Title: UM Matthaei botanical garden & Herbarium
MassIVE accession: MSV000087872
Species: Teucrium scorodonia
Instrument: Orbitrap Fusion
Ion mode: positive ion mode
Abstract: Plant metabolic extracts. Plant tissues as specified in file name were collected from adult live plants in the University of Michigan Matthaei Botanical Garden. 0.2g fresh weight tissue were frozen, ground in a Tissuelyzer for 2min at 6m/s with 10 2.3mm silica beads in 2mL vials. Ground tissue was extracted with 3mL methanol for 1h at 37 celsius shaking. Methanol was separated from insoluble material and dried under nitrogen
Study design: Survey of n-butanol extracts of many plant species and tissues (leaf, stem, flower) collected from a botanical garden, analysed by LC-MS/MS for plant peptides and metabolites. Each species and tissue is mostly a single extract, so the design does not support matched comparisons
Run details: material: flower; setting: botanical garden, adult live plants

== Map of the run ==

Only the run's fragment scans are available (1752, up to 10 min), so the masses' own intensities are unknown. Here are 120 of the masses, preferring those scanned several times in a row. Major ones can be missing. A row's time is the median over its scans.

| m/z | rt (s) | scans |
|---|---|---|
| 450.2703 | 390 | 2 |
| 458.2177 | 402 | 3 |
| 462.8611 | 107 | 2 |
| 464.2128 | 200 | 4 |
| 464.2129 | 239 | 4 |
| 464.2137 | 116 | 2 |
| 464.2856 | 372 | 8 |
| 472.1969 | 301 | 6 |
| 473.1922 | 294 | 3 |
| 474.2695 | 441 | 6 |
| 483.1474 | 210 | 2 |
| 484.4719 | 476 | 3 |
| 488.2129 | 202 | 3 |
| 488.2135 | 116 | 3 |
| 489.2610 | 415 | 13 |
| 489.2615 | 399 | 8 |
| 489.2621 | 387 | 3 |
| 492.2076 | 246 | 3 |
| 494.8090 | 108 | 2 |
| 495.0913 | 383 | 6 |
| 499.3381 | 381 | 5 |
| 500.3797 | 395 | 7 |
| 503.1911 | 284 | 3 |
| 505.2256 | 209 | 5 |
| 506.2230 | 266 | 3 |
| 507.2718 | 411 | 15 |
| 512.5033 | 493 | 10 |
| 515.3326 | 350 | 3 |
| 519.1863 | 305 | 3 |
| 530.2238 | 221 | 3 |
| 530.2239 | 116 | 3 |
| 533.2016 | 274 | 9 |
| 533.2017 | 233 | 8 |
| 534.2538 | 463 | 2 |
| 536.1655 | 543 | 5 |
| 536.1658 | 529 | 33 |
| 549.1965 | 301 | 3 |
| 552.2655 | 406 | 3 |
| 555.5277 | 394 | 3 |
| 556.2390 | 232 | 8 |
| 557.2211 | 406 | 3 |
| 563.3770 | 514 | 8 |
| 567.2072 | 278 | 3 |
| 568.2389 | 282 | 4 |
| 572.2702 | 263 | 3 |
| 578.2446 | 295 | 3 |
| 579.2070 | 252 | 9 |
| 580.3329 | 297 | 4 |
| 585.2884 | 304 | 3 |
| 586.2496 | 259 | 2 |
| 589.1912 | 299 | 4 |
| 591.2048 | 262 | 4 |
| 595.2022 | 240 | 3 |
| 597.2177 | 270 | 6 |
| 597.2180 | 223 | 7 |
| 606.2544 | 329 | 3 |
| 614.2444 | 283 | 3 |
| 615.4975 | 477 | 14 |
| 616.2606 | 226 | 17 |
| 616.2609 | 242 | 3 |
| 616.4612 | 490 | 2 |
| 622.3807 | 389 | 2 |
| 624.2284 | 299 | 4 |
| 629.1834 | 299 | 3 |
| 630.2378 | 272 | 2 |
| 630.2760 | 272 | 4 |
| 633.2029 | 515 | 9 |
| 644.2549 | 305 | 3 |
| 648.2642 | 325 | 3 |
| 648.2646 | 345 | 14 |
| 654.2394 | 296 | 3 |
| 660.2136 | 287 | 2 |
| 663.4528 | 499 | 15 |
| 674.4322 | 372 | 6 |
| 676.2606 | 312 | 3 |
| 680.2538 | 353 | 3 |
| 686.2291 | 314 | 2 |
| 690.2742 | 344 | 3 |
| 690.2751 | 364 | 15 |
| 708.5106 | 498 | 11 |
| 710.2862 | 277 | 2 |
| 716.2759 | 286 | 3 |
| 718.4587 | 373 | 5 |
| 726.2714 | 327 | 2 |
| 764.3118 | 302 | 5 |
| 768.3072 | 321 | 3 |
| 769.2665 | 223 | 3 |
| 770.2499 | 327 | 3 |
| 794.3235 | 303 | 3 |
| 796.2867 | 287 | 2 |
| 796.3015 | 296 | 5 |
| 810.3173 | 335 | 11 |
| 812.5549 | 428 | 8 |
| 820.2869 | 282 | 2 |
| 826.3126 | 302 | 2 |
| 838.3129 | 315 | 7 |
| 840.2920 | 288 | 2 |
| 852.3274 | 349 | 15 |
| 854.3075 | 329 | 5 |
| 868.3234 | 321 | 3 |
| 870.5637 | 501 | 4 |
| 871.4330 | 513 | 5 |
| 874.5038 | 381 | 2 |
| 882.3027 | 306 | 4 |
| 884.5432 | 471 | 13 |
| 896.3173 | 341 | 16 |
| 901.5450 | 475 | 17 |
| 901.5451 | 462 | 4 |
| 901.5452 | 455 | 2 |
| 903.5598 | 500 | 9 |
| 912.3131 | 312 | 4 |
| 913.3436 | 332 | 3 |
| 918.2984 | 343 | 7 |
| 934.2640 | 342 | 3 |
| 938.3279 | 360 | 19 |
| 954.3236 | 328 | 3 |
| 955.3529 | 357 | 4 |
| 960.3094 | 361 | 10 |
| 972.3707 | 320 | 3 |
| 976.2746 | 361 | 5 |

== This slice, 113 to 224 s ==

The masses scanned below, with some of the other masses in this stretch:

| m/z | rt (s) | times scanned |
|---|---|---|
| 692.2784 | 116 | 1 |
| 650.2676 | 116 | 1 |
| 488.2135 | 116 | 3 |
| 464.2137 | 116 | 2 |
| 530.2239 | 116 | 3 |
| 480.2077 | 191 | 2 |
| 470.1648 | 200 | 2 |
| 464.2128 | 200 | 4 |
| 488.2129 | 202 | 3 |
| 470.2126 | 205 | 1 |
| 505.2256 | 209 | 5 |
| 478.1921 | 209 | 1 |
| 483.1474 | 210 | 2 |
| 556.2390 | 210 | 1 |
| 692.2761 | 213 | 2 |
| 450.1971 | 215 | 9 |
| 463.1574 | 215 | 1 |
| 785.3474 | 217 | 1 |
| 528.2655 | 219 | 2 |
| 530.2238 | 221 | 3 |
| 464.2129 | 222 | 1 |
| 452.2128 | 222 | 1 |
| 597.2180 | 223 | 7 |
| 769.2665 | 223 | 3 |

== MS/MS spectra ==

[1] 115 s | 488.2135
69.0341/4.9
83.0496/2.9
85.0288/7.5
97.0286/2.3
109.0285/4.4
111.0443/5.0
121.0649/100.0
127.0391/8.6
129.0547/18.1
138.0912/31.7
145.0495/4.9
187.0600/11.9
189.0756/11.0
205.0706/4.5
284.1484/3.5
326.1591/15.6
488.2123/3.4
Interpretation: Ion C22H34NO11+, likely [M+H]+ of C22H33NO11; structure open. Estimated probability 0.97.
Peaks: 69.0341 C4H5O+; 85.0288 C4H5O2+; 109.0285 C6H5O2+; 111.0443 C6H7O2+; 121.0649 C8H9O+; 127.0391 C6H7O3+; 129.0547 C6H9O3+; 138.0912 C8H12NO+; 145.0495 C6H9O4+; 187.0600 C8H11O5+; 189.0756 C8H13O5+; 205.0706 C8H13O6+; 326.1591 C16H24NO6+ loss of C6H10O5; 488.2123 C22H34NO11+ precursor

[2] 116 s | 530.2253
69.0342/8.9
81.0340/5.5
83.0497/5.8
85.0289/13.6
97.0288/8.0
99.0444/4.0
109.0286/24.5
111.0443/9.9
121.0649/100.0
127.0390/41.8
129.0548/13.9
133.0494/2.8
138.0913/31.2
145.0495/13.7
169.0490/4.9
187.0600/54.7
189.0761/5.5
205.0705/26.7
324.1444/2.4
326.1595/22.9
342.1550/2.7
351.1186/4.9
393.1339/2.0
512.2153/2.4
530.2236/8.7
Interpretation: Ion C24H36NO12+, likely [M+H]+ of C24H35NO12; structure open. Estimated probability 0.91.
Peaks: 69.0342 C4H5O+; 81.0340 C5H5O+; 83.0497 C5H7O+; 85.0289 C4H5O2+; 97.0288 C5H5O2+; 109.0286 C6H5O2+; 111.0443 C6H7O2+; 121.0649 C8H9O+; 127.0390 C6H7O3+; 129.0548 C6H9O3+; 138.0913 C8H12NO+; 145.0495 C6H9O4+; 169.0490 C8H9O4+; 187.0600 C8H11O5+; 189.0761 C8H13O5+; 205.0705 C8H13O6+; 326.1595 C16H24NO6+; 530.2236 C24H36NO12+ precursor

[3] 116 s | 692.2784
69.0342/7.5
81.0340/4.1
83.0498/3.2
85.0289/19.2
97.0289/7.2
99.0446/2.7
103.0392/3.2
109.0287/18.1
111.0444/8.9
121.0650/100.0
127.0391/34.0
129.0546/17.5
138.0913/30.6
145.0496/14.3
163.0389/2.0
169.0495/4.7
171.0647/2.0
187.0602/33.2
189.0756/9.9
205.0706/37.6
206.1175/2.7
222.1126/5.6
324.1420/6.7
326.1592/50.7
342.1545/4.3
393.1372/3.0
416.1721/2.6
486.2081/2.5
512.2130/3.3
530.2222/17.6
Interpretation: Ion C30H46NO17+, likely [M+H]+ of C30H45NO17; structure open. Estimated probability 0.98.
Peaks: 69.0342 C4H5O+; 81.0340 C5H5O+; 85.0289 C4H5O2+; 97.0289 C5H5O2+; 109.0287 C6H5O2+; 111.0444 C6H7O2+; 121.0650 C8H9O+; 127.0391 C6H7O3+; 129.0546 C6H9O3+; 138.0913 C8H12NO+; 145.0496 C6H9O4+; 169.0495 C8H9O4+; 187.0602 C8H11O5+; 189.0756 C8H13O5+; 205.0706 C8H13O6+; 222.1126 C12H16NO3+; 326.1592 C16H24NO6+; 342.1545 C16H24NO7+; 530.2222 C24H36NO12+ loss of C6H10O5

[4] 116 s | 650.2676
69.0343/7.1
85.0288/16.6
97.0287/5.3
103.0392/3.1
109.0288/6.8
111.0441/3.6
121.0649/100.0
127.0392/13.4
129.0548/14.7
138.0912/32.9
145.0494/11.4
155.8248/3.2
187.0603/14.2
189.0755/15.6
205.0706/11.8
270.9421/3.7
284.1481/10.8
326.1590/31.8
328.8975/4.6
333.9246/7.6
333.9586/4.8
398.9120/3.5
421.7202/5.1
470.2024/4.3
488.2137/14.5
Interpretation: Ion C28H44NO16+, likely [M+H]+ of C28H43NO16; structure open. Estimated probability 0.95. Class: Organooxygen compounds.
Peaks: 69.0343 C4H5O+; 85.0288 C4H5O2+; 97.0287 C5H5O2+; 109.0288 C6H5O2+; 121.0649 C8H9O+; 127.0392 C6H7O3+; 129.0548 C6H9O3+; 138.0912 C8H12NO+; 145.0494 C6H9O4+; 187.0603 C8H11O5+; 189.0755 C8H13O5+; 205.0706 C8H13O6+; 284.1481 C14H22NO5+; 326.1590 C16H24NO6+; 470.2024 C22H32NO10+ loss of C6H12O6; 488.2137 C22H34NO11+ loss of C6H10O5

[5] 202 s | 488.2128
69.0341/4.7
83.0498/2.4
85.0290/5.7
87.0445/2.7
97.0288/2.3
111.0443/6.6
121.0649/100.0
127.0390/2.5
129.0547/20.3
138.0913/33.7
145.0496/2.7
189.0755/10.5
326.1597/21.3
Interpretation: Composition C22H34NO11+; not identified further. Estimated probability 0.99.
Peaks: 69.0341 C4H5O+; 85.0290 C4H5O2+; 111.0443 C6H7O2+; 121.0649 C8H9O+; 129.0547 C6H9O3+; 138.0913 C8H12NO+; 189.0755 C8H13O5+; 326.1597 C16H24NO6+ loss of C6H10O5

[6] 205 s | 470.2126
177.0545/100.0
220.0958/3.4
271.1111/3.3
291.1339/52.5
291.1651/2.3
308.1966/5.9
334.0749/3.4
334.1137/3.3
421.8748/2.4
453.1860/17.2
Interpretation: Composition C21H32N3O9+; not identified further. Estimated probability 0.91.
Structure candidates for C21H28N2O9 [M+NH4]+, most likely first: 0.13 COc1cc(C=CC(=O)NC2CCCNC2=O)ccc1OC1OC(CO)C(O)C(O)C1O (in silico); 0.87 something else
Peaks: 177.0545 C10H9O3+; 291.1339 C15H19N2O4+ loss of C6H13NO5; 308.1966 C16H26N3O3+ loss of C5H6O6; 453.1860 C21H29N2O9+ loss of NH3

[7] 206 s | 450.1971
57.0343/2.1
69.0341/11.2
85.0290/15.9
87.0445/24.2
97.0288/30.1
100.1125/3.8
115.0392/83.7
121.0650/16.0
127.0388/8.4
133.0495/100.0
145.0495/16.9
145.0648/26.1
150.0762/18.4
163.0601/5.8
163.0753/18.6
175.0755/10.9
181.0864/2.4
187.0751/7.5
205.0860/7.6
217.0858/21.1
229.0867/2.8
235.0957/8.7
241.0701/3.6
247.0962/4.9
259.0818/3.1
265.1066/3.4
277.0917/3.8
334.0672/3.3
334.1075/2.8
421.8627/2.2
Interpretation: osmanthuside H, OCC1(O)COC(OCC2OC(OCCc3ccc(O)cc3)C(O)C(O)C2O)C1O or a close isomer (C19H28O11, [M+NH4]+). Estimated probability 0.92. Class: Phenols.
Peaks: 69.0341 C4H5O+; 85.0290 C4H5O2+; 87.0445 C4H7O2+; 97.0288 C5H5O2+; 115.0392 C5H7O3+; 121.0650 C8H9O+; 127.0388 C6H7O3+; 133.0495 C5H9O4+; 145.0495 C6H9O4+; 145.0648 C10H9O+; 150.0762 C5H12NO4+; 163.0601 C6H11O5+; 163.0753 C10H11O2+; 175.0755 C11H11O2+; 187.0751 C12H11O2+; 205.0860 C12H13O3+; 217.0858 C13H13O3+; 235.0957 C13H15O4+; 247.0962 C14H15O4+

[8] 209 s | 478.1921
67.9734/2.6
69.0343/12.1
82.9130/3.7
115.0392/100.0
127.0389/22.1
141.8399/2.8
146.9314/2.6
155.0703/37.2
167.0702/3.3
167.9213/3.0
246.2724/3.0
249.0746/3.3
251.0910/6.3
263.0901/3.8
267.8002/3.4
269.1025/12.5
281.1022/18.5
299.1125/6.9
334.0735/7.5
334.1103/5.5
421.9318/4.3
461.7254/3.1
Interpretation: Ranked ion formulas (unconfirmed): C20H32NO12+, score 0.83. If right, neutral C20H28O12, [M+NH4]+. Under C20H32NO12+: peaks explained: 299.1125 C14H19O7+, 281.1022 C14H17O6+, 269.1025 C13H17O6+, 251.0910 C13H15O5+, 155.0703 C8H11O3+, 127.0389 C6H7O3+, 115.0392 C5H7O3+, 69.0343 C4H5O+. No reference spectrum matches.

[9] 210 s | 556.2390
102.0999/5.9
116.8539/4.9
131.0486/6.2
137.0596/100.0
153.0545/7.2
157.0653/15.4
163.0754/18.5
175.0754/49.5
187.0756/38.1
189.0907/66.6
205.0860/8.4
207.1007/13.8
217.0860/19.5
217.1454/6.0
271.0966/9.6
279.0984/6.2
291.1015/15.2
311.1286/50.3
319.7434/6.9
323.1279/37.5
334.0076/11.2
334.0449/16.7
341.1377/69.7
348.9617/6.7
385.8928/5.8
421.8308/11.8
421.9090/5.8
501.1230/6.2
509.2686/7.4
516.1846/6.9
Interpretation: [M+NH4]+ of C26H34O12; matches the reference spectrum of C1(c2ccc(OC3OC(CO)C(O)C(O)C3O)c(OC)c2)OCC(C(O)c2ccc(O)c(OC)c2)C1CO. No standard was run, so an isomer is possible.
Peaks: 137.0596 C8H9O2+; 153.0545 C8H9O3+; 157.0653 C11H9O+; 163.0754 C10H11O2+; 175.0754 C11H11O2+; 187.0756 C12H11O2+; 189.0907 C12H13O2+; 205.0860 C12H13O3+; 207.1007 C12H15O3+; 217.0860 C13H13O3+; 271.0966 C16H15O4+; 291.1015 C19H15O3+

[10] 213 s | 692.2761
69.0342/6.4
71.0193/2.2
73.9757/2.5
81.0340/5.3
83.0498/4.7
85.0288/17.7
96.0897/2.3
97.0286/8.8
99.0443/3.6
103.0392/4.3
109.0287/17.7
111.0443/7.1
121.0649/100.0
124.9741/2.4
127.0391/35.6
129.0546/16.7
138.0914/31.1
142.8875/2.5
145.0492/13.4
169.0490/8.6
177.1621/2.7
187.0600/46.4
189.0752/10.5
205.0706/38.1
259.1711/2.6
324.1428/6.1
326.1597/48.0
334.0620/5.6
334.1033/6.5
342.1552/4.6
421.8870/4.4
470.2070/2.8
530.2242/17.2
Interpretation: Composition C30H46NO17+; not identified further. Estimated probability 0.99.
Peaks: 69.0342 C4H5O+; 81.0340 C5H5O+; 83.0498 C5H7O+; 85.0288 C4H5O2+; 97.0286 C5H5O2+; 103.0392 C4H7O3+; 109.0287 C6H5O2+; 111.0443 C6H7O2+; 121.0649 C8H9O+; 127.0391 C6H7O3+; 129.0546 C6H9O3+; 138.0914 C8H12NO+; 145.0492 C6H9O4+; 169.0490 C8H9O4+; 187.0600 C8H11O5+; 189.0752 C8H13O5+; 205.0706 C8H13O6+; 324.1428 C16H22NO6+; 326.1597 C16H24NO6+; 334.0620 C8H16NO13+; 342.1552 C16H24NO7+; 530.2242 C24H36NO12+ loss of C6H10O5

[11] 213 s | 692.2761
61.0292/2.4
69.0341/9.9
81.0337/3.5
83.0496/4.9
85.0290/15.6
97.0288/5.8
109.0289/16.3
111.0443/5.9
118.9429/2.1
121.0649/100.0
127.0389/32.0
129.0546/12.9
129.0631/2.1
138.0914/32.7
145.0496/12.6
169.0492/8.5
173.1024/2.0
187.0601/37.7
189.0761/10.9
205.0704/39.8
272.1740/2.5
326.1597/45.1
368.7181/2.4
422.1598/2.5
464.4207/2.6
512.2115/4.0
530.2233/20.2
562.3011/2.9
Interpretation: Composition C30H46NO17+; not identified further. Estimated probability 0.99.
Peaks: 69.0341 C4H5O+; 83.0496 C5H7O+; 85.0290 C4H5O2+; 97.0288 C5H5O2+; 109.0289 C6H5O2+; 111.0443 C6H7O2+; 121.0649 C8H9O+; 127.0389 C6H7O3+; 129.0546 C6H9O3+; 138.0914 C8H12NO+; 145.0496 C6H9O4+; 169.0492 C8H9O4+; 187.0601 C8H11O5+; 189.0761 C8H13O5+; 205.0704 C8H13O6+; 326.1597 C16H24NO6+; 530.2233 C24H36NO12+ loss of C6H10O5

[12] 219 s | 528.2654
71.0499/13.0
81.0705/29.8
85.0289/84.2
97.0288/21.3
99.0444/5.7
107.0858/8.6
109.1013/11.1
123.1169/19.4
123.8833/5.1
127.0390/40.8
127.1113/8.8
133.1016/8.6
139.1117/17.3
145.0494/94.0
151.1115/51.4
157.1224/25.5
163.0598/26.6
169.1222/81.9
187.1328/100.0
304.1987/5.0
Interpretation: Ion C22H42NO13+, likely [M+NH4]+ of C22H38O13; structure open. Estimated probability 0.99.
Peaks: 71.0499 C4H7O+; 81.0705 C6H9+; 85.0289 C4H5O2+; 97.0288 C5H5O2+; 99.0444 C5H7O2+; 107.0858 C8H11+; 109.1013 C8H13+; 123.1169 C9H15+; 127.0390 C6H7O3+; 127.1113 C8H15O+; 133.1016 C10H13+; 139.1117 C9H15O+; 145.0494 C6H9O4+; 151.1115 C10H15O+; 157.1224 C9H17O2+; 163.0598 C6H11O5+; 169.1222 C10H17O2+; 187.1328 C10H19O3+

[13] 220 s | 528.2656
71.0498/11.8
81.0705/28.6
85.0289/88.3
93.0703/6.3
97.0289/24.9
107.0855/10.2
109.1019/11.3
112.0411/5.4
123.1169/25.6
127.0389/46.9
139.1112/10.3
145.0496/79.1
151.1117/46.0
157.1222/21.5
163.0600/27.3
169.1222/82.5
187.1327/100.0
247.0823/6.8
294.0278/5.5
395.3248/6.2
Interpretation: Ion C22H42NO13+, likely [M+NH4]+ of C22H38O13; structure open. Estimated probability 0.99.
Peaks: 71.0498 C4H7O+; 81.0705 C6H9+; 85.0289 C4H5O2+; 93.0703 C7H9+; 97.0289 C5H5O2+; 107.0855 C8H11+; 109.1019 C8H13+; 123.1169 C9H15+; 127.0389 C6H7O3+; 139.1112 C9H15O+; 145.0496 C6H9O4+; 151.1117 C10H15O+; 157.1222 C9H17O2+; 163.0600 C6H11O5+; 169.1222 C10H17O2+; 187.1327 C10H19O3+; 247.0823 C10H15O7+

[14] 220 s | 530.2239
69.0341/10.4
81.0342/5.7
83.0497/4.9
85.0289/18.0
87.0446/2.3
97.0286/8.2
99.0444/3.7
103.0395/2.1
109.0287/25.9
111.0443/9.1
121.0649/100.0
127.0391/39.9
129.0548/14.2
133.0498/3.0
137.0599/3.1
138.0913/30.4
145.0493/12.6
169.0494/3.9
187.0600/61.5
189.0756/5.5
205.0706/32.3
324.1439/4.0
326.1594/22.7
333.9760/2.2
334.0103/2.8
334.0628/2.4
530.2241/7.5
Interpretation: Ion C24H36NO12+, likely [M+H]+ of C24H35NO12; structure open. Estimated probability 0.91.
Peaks: 69.0341 C4H5O+; 81.0342 C5H5O+; 83.0497 C5H7O+; 85.0289 C4H5O2+; 97.0286 C5H5O2+; 109.0287 C6H5O2+; 111.0443 C6H7O2+; 121.0649 C8H9O+; 127.0391 C6H7O3+; 129.0548 C6H9O3+; 138.0913 C8H12NO+; 145.0493 C6H9O4+; 187.0600 C8H11O5+; 189.0756 C8H13O5+; 205.0706 C8H13O6+; 326.1594 C16H24NO6+; 530.2241 C24H36NO12+ precursor

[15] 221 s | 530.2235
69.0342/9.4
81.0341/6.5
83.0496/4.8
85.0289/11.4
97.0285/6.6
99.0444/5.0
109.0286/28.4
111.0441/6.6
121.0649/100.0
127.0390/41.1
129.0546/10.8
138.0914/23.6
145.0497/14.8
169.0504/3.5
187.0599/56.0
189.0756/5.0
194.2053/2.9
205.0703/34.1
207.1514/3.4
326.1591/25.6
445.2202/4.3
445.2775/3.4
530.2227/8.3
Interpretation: Ion C24H36NO12+, likely [M+H]+ of C24H35NO12; structure open. Estimated probability 0.91.
Peaks: 69.0342 C4H5O+; 81.0341 C5H5O+; 83.0496 C5H7O+; 85.0289 C4H5O2+; 97.0285 C5H5O2+; 99.0444 C5H7O2+; 109.0286 C6H5O2+; 111.0441 C6H7O2+; 121.0649 C8H9O+; 127.0390 C6H7O3+; 129.0546 C6H9O3+; 138.0914 C8H12NO+; 145.0497 C6H9O4+; 187.0599 C8H11O5+; 189.0756 C8H13O5+; 205.0703 C8H13O6+; 326.1591 C16H24NO6+; 530.2227 C24H36NO12+ precursor

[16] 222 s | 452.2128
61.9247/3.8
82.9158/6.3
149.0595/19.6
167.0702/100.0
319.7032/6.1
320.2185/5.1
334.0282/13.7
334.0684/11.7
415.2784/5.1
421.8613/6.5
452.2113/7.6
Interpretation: Ranked ion formulas (unconfirmed): C19H34NO11+, score 0.43. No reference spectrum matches.

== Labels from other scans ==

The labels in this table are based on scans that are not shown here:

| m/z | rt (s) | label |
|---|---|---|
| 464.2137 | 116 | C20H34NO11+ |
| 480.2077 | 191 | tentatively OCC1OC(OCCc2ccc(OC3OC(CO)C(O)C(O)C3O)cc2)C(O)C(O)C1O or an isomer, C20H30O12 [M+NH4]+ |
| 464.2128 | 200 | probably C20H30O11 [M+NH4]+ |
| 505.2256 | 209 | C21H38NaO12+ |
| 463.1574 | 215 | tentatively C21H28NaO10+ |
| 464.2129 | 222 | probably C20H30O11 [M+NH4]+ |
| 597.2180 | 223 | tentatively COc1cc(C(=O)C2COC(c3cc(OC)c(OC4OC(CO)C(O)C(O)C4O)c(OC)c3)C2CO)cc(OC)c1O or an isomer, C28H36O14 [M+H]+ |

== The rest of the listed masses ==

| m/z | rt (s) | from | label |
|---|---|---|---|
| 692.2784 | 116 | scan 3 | probably C30H45NO17 [M+H]+ |
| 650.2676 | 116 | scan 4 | probably C28H43NO16 [M+H]+ |
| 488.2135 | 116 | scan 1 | probably C22H33NO11 [M+H]+ |
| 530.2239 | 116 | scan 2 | probably C24H35NO12 [M+H]+ |
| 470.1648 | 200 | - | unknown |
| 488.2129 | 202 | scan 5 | C22H34NO11+ |
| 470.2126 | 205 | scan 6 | C21H32N3O9+ |
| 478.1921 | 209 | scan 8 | unknown |
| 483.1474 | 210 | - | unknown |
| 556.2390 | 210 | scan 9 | putatively COc1cc(C(O)C2COC(c3ccc(OC4OC(CO)C(O)C(O)C4O)c(OC)c3)C2CO)ccc1O or an isomer, C26H34O12 [M+NH4]+ |
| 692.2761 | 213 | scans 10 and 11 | C30H46NO17+ |
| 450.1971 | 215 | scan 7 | osmanthuside H or an isomer, C19H28O11 [M+NH4]+ |
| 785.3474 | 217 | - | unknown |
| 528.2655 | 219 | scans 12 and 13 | probably C22H38O13 [M+NH4]+ |
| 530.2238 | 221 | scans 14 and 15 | probably C24H35NO12 [M+H]+ |
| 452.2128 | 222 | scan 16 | unknown |
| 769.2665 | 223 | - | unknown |